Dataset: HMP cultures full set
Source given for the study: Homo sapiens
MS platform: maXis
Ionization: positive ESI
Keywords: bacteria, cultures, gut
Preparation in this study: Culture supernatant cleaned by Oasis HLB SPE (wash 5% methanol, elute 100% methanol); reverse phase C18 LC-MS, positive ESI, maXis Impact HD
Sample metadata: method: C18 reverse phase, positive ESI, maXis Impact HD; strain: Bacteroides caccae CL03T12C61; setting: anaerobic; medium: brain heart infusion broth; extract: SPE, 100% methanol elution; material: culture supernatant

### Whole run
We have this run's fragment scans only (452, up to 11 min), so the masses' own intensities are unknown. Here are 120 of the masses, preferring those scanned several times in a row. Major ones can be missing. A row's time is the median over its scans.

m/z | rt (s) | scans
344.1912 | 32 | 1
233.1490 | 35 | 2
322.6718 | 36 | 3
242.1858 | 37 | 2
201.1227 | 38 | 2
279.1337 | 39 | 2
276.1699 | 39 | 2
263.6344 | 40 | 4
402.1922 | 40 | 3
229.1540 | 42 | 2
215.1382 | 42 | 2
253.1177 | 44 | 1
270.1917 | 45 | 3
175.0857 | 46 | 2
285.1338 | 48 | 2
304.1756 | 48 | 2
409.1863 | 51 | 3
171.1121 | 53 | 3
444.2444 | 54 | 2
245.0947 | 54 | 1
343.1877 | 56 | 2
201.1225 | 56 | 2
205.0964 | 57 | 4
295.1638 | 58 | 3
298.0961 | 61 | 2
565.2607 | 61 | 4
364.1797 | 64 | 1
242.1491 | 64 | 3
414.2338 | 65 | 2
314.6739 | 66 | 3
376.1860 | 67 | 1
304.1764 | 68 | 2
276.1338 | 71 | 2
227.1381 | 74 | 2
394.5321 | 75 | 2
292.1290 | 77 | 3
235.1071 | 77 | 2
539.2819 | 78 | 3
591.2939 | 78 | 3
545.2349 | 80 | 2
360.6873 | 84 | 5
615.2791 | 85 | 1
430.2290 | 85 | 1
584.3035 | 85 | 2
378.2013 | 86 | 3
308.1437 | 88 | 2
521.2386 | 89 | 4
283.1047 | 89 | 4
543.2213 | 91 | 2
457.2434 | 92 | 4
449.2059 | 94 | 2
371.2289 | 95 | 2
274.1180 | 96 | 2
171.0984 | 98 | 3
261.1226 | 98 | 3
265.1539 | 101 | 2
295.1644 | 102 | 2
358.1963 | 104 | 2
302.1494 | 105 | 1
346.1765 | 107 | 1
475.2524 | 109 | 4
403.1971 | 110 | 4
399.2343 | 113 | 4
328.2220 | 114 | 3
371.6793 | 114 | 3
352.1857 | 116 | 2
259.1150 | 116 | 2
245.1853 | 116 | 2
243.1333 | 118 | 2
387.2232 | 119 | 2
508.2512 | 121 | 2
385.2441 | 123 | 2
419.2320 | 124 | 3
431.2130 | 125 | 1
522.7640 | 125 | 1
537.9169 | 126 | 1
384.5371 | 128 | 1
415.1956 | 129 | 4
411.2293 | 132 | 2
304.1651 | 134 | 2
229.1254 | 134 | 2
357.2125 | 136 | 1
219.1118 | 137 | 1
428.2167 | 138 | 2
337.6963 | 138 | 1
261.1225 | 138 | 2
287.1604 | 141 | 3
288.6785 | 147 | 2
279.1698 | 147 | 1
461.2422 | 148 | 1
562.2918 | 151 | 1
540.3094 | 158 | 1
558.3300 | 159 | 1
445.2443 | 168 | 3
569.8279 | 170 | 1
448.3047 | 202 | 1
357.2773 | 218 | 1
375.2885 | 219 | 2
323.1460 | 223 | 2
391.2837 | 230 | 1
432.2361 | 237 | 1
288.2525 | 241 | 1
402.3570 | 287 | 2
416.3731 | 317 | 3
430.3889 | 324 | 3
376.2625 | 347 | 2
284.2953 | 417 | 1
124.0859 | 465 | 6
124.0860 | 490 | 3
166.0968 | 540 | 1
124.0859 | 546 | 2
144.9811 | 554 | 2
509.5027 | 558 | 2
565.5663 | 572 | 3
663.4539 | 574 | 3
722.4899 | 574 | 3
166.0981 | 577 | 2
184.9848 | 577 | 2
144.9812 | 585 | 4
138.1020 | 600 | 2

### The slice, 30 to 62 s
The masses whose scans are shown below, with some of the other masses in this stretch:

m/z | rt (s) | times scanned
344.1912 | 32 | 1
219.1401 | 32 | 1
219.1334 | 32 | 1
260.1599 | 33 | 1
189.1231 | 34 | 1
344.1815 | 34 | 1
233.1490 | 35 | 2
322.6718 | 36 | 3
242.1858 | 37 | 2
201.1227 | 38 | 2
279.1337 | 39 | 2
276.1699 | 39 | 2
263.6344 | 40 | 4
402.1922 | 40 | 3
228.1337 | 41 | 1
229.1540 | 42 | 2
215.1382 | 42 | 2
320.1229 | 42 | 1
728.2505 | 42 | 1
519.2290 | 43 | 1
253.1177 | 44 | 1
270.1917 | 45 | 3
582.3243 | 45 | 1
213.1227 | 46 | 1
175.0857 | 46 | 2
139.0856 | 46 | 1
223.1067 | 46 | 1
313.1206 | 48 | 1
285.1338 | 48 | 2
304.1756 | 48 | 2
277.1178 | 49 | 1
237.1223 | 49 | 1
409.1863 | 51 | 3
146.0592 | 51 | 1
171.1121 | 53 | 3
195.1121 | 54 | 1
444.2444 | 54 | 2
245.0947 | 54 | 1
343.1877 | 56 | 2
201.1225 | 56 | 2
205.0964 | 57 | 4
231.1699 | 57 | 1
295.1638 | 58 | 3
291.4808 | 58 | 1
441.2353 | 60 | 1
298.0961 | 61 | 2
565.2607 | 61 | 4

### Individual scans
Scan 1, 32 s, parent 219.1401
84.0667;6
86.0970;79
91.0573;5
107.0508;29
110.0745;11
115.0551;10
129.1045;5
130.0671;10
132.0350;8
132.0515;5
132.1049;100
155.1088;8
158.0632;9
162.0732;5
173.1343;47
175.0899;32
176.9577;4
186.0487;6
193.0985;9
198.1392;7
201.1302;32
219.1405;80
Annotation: Neutral losses: CH2O2 to 173.1343.

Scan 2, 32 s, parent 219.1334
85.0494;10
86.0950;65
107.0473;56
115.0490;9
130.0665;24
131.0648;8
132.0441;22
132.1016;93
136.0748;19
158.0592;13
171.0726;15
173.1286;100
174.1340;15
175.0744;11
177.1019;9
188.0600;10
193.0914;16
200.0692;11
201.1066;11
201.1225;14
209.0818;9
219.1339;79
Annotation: The ion is C9H19N2O4+. A better scan would help confirm this.
Assigned peaks:
- 86.0950: C5H12N+
- 107.0473: C7H7O+
- 115.0490: C4H7N2O2+
- 132.1016: C6H14NO2+
- 136.0748: C8H10NO+
- 201.1225: C9H17N2O3+
- 219.1339: precursor

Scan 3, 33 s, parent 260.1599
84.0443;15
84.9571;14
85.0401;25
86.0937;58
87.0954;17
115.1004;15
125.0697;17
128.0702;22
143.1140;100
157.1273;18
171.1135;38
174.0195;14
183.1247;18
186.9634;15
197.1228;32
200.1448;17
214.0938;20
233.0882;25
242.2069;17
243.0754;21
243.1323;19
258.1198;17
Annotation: The ion is C11H22N3O4+. A better scan would help confirm this.

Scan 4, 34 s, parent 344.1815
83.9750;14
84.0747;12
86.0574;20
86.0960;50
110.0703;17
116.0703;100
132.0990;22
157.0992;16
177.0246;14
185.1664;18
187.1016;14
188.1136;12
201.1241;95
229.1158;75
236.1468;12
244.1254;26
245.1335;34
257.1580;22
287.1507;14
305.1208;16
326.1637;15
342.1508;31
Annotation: C15H26N3O6+; most likely C15H25N3O6 as [M+H]+. No structure assigned.
Assigned peaks:
- 86.0960: C5H12N+
- 110.0703: C5H8N3+
- 116.0703: C5H10NO2+
- 157.0992: C12H13+
- 201.1241: C12H15N3+•
- 229.1158: C10H17N2O4+
- 236.1468: C10H22NO5+
Candidates for C15H25N3O6 [M+H]+, with the chance of each:
- Asp-Ile-Pro, CCC(C)C(NC(=O)C(N)CC(=O)O)C(=O)N1CCCC1C(=O)O (0.10)
- Asp-Leu-Pro, CC(C)CC(NC(=O)C(N)CC(=O)O)C(=O)N1CCCC1C(=O)O (0.10)
- Glu-Val-Pro, CC(C)C(NC(=O)C(N)CCC(=O)O)C(=O)N1CCCC1C(=O)O (0.06)
- Leu-Asp-Pro, CC(C)CC(N)C(=O)NC(CC(=O)O)C(=O)N1CCCC1C(=O)O (0.05)
- other (0.69)

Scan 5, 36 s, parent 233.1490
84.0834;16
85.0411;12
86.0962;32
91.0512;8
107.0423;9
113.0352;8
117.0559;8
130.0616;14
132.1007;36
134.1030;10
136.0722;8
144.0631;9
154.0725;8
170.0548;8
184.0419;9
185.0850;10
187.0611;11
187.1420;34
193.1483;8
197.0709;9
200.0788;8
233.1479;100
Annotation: C10H21N2O4+; most likely C10H20N2O4 as [M+H]+. No structure assigned.

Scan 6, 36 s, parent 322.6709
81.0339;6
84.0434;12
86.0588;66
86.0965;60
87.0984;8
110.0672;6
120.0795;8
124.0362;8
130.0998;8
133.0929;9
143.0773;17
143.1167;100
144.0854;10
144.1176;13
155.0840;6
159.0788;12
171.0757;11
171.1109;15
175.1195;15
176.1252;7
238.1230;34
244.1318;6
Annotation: Fragments with one fitting formula: 86.0965 C5H12N+, 86.0588 C4H8NO+, 84.0434 C4H6NO+, 81.0339 C5H5O+. Often a marker: 86.0965 (leucine or isoleucine immonium); isomers are possible.

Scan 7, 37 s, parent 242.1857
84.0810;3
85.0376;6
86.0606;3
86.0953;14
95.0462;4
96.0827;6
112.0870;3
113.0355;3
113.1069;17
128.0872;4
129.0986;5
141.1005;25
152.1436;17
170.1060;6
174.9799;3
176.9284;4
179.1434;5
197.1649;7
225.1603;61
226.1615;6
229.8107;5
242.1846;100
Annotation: The ion is C12H24N3O2+. A better scan would help confirm this.

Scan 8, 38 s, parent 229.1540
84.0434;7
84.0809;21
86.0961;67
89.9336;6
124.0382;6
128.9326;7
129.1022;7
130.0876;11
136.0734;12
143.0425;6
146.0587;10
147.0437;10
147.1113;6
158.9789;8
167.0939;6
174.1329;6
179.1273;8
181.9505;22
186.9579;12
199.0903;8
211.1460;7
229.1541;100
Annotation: The ion is C11H21N2O3+. A better scan would help confirm this.

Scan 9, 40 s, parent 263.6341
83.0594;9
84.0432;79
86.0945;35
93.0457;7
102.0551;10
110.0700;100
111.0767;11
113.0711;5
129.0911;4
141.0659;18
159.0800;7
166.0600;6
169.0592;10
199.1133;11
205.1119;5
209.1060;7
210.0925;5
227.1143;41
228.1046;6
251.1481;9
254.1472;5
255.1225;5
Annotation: Unassigned.

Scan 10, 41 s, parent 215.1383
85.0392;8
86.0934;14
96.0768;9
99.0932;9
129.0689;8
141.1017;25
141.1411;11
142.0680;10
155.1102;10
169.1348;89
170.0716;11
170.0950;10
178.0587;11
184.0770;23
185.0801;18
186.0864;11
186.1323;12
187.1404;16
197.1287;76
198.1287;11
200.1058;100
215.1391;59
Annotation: C10H19N2O3+; most likely C10H18N2O3 as [M+H]+. No structure assigned.

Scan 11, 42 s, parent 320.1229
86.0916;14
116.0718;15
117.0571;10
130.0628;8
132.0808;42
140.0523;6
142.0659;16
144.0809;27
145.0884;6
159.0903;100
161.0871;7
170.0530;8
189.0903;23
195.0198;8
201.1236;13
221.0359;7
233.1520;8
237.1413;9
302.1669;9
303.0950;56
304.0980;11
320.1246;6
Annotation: C15H18N3O5+; most likely C15H17N3O5 as [M+H]+. No structure assigned. Class: Carboxylic acids and derivatives.
Assigned peaks:
- 117.0571: C8H7N+•
- 132.0808: C9H10N+
- 144.0809: C10H10N+
- 159.0903: C10H11N2+
- 189.0903: C12H13O2+
- 201.1236: C12H15N3+•
- 303.0950: C15H15N2O5+
- 320.1246: precursor
Candidates for C15H17N3O5 [M+H]+, with the chance of each:
- Tryptophyl-Aspartate, NC(Cc1c[nH]c2ccccc12)C(=O)NC(CC(=O)O)C(=O)O (0.38)
- CC(NC(=O)C(N)Cc1c[nH]c2ccccc12)(C(=O)O)C(=O)O (in silico) (0.05)
- other (0.57)

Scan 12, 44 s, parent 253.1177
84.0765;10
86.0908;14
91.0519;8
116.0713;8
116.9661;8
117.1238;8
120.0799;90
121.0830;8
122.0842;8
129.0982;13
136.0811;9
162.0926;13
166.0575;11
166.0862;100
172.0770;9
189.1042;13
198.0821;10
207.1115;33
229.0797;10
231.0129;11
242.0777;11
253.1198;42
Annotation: [M+H]+ of C12H16N2O4; a weak lead is Ser-phe, NC(CO)C(=O)NC(Cc1ccccc1)C(=O)O or something close to it. Class: Carboxylic acids and derivatives.
Assigned peaks:
- 166.0862: C9H12NO2+
- 207.1115: C11H15N2O2+
Candidates for C12H16N2O4 [M+H]+, with the chance of each:
- Ser-phe, NC(CO)C(=O)NC(Cc1ccccc1)C(=O)O (0.20)
- other (0.80)

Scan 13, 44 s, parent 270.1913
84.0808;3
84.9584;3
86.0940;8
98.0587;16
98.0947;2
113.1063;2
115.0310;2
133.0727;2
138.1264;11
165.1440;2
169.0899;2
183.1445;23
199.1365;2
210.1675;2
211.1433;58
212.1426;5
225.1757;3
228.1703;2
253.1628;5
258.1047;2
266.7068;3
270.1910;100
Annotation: Best ion formula, uncertain: C12H24N5O2+. A better scan would help confirm this.
Assigned peaks:
- 84.0808: C5H10N+
- 98.0587: C5H8NO+
- 138.1264: C9H16N+
- 211.1433: C11H19N2O2+
- 253.1628: C12H21N4O2+
- 270.1910: precursor
Candidates for C12H23N5O2 [M+H]+, with the chance of each:
- cyclo(L-Leu-Arg), CC(C)CC1NC(=O)C(CCCNC(=N)N)NC1=O (0.24)
- CCC(C)C1NC(=O)C(CCCNC(=N)N)NC1=O (in silico) (0.03)
- other (0.73)

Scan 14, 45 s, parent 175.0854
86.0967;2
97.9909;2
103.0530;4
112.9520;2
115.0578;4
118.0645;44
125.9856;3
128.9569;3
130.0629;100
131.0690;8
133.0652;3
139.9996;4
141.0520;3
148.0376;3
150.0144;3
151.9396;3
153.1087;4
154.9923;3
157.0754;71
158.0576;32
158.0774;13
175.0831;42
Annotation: The ion is C10H11N2O+. A better scan would help confirm this.

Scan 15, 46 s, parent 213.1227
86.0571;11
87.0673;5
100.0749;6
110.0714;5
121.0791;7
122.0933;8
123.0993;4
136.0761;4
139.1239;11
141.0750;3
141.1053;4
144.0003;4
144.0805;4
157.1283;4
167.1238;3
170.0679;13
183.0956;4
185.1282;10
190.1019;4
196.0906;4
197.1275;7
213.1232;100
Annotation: Best ion formula, uncertain: C10H17N2O3+.

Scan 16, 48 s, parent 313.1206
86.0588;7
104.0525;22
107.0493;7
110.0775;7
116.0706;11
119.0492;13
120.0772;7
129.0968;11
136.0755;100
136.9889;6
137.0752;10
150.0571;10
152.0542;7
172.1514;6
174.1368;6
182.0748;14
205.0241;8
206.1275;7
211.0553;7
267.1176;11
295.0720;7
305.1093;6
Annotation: Best ion formula, uncertain: C14H21N2O4S+. Class: Carboxylic acids and derivatives.
Assigned peaks:
- 86.0588: C4H8NO+
- 104.0525: C4H10NS+
- 107.0493: C7H7O+
- 116.0706: C5H10NO2+
- 119.0492: C8H7O+
- 136.0755: C8H10NO+
- 136.9889: C3H5O4S+
- 150.0571: C5H12NO2S+
- 182.0748: C10H14OS+•
Candidates for C14H20N2O4S [M+H]+, with the chance of each:
- Tyr-Met, CSCCC(NC(=O)C(N)Cc1ccc(O)cc1)C(=O)O (0.38)
- Methionyl-tyrosine, CSCCC(N)C(=O)NC(Cc1ccc(O)cc1)C(=O)O (0.08)
- other (0.54)

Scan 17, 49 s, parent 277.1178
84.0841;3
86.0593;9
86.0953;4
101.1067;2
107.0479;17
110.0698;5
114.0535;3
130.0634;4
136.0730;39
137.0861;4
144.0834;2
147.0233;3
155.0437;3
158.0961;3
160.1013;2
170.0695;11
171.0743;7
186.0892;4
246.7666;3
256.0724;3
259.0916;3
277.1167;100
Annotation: C14H17N2O4+; most likely C14H16N2O4 as [M+H]+. No structure assigned. Class: Carboxylic acids and derivatives.
Assigned peaks:
- 86.0593: C4H8NO+
- 86.0953: C5H12N+
- 107.0479: C7H7O+
- 114.0535: C5H8NO2+
- 130.0634: C9H8N+
- 155.0437: C6H7N2O3+
- 158.0961: C11H12N+
- 171.0743: C7H11N2O3+
- 186.0892: C12H12NO+
- 277.1167: precursor
Candidates for C14H16N2O4 [M+H]+, with the chance of each:
- cyclo(3-Hydroxy-Pro-Tyr), O=C1NC(Cc2ccc(O)cc2)C(=O)N2CC(O)CC12 (0.21)
- other (0.79)

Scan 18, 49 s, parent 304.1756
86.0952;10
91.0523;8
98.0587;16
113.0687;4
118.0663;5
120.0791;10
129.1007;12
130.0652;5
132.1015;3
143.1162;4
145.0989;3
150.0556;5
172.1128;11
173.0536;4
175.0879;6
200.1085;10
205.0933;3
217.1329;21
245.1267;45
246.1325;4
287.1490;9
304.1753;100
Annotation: Likely N=C(N)NCCCC1NC(=O)C(Cc2ccccc2)NC1=O or a close isomer (C15H21N5O2, [M+H]+).
Assigned peaks:
- 86.0952: C5H12N+
- 98.0587: C5H8NO+
- 129.1007: C6H13N2O+
- 130.0652: C9H8N+
- 132.1015: C6H14NO2+
- 143.1162: C7H15N2O+
- 217.1329: C13H17N2O+
- 245.1267: C14H17N2O2+
- 287.1490: C15H19N4O2+
- 304.1753: precursor

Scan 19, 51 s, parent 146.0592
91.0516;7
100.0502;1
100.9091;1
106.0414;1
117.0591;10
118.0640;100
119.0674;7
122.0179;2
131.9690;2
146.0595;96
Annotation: Best ion formula, uncertain: C9H8NO+. A better scan would help confirm this.
Assigned peaks:
- 118.0640: C8H8N+
- 146.0595: precursor

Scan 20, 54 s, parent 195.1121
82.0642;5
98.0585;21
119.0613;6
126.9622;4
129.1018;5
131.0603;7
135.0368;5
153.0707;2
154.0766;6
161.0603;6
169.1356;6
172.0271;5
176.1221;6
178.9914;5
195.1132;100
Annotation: Possibly a dimer of the ion at 98.0585. Fragments with one fitting formula: 82.0642 C5H8N+. Tentative formulas, best first: C10H15N2O2+ 0.10.

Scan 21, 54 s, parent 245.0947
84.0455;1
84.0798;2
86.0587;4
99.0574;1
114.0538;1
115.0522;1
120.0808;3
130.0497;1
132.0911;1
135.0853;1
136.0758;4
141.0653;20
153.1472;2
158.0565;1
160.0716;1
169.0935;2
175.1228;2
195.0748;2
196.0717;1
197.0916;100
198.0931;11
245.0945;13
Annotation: [M+H]+ of C10H16N2O3S; a weak lead is CSCCC1NC(=O)C2CC(O)CN2C1=O or something close to it. Class: Carboxylic acids and derivatives.
Assigned peaks:
- 141.0653: C6H9N2O2+
- 197.0916: C9H13N2O3+
- 245.0945: precursor

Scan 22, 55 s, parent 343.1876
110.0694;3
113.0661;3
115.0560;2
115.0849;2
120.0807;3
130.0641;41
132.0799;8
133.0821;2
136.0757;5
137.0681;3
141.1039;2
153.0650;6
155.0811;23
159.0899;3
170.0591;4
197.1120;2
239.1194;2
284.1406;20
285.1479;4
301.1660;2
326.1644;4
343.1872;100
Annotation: [M+H]+ of C17H22N6O2; a weak lead is NC(N)=NCCCC1NC(=O)C(Cc2c[nH]c3ccccc23)NC1=O or something close to it.
Assigned peaks:
- 110.0694: C5H8N3+
- 115.0849: C5H11N2O+
- 130.0641: C9H8N+
- 132.0799: C9H10N+
- 136.0757: C8H10NO+
- 153.0650: C7H9N2O2+
- 155.0811: C7H11N2O2+
- 159.0899: C10H11N2+
- 170.0591: C11H8NO+
- 197.1120: C7H13N6O+
- 301.1660: C16H21N4O2+
- 343.1872: precursor

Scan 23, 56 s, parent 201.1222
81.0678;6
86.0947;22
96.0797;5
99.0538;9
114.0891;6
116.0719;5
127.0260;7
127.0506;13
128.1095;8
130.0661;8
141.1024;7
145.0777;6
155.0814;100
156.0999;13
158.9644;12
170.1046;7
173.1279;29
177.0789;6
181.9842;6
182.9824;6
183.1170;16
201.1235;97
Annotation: Best ion formula, uncertain: C9H17N2O3+.
Assigned peaks:
- 86.0947: C5H12N+
- 96.0797: C6H10N+
- 99.0538: C4H7N2O+
- 141.1024: C7H13N2O+
- 155.0814: C7H11N2O2+
- 156.0999: C8H14NO2+
- 173.1279: C8H17N2O2+
- 201.1235: precursor

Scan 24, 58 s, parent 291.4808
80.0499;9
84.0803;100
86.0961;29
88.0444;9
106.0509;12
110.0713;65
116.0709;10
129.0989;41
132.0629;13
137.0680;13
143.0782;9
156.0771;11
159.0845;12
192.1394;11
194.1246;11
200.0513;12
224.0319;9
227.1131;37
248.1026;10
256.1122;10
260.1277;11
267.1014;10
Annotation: Fragments with one fitting formula: 86.0961 C5H12N+, 84.0803 C5H10N+, 80.0499 C5H6N+. Often a marker: 86.0961 (leucine or isoleucine immonium), 84.0803 (lysine or pipecolate immonium); isomers are possible.

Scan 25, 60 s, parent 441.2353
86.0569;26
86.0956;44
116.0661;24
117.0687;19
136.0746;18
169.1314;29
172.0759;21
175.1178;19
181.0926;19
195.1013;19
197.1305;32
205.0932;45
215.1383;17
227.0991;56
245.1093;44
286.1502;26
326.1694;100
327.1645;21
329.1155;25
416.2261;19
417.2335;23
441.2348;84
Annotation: C20H33N4O7+; most likely C20H32N4O7 as [M+H]+. No structure assigned. A better scan would help confirm this.
Assigned peaks:
- 86.0956: C5H12N+
- 117.0687: C9H9+
- 136.0746: C8H10NO+
- 169.1314: C9H17N2O+
- 175.1178: C6H15N4O2+
- 181.0926: C4H13N4O4+
- 195.1013: C11H15O3+
- 197.1305: C15H17+
- 215.1383: C10H19N2O3+
- 245.1093: C5H17N4O7+
- 286.1502: C13H22N2O5+•
- 326.1694: C15H24N3O5+
- 327.1645: C14H23N4O5+
- 416.2261: C18H32N4O7+•
- 441.2348: precursor

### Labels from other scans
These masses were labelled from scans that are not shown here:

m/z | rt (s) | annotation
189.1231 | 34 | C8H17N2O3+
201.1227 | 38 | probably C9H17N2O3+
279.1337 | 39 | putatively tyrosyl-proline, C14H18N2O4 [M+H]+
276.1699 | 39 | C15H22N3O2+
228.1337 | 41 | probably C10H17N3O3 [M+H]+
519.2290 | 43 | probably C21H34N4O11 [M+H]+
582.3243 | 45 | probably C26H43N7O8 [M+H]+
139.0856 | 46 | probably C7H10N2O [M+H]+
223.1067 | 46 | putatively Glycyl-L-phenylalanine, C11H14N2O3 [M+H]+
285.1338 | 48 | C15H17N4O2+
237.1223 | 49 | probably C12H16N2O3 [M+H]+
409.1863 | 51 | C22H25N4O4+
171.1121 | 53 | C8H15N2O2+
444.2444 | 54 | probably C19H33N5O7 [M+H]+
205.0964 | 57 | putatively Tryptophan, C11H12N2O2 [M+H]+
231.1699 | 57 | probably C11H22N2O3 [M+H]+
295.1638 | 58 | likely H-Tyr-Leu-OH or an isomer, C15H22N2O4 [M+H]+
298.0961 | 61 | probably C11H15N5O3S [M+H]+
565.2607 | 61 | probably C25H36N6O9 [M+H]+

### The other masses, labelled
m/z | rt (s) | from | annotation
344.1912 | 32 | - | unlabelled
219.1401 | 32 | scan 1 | unlabelled
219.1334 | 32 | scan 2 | probably C9H19N2O4+
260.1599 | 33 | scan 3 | probably C11H22N3O4+
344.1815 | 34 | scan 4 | probably C15H25N3O6 [M+H]+
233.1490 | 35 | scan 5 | probably C10H20N2O4 [M+H]+
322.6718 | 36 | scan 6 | unlabelled
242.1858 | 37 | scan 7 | probably C12H24N3O2+
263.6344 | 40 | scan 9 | unlabelled
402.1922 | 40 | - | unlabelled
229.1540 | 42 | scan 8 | probably C11H21N2O3+
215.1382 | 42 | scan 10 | probably C10H18N2O3 [M+H]+
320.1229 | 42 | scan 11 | probably C15H17N3O5 [M+H]+
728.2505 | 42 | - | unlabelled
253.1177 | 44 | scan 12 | tentatively Ser-phe or an isomer, C12H16N2O4 [M+H]+
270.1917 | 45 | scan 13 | tentatively C12H24N5O2+
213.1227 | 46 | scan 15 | tentatively C10H17N2O3+
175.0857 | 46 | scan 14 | probably C10H11N2O+
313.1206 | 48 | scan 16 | tentatively C14H21N2O4S+
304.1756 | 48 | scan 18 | likely N=C(N)NCCCC1NC(=O)C(Cc2ccccc2)NC1=O or an isomer, C15H21N5O2 [M+H]+
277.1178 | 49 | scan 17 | probably C14H16N2O4 [M+H]+
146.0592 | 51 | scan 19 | tentatively C9H8NO+
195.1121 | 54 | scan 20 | unlabelled
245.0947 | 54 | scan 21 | tentatively CSCCC1NC(=O)C2CC(O)CN2C1=O or an isomer, C10H16N2O3S [M+H]+
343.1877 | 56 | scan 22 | tentatively NC(N)=NCCCC1NC(=O)C(Cc2c[nH]c3ccccc23)NC1=O or an isomer, C17H22N6O2 [M+H]+
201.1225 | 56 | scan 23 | tentatively C9H17N2O3+
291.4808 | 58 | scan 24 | unlabelled
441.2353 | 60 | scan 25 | probably C20H32N4O7 [M+H]+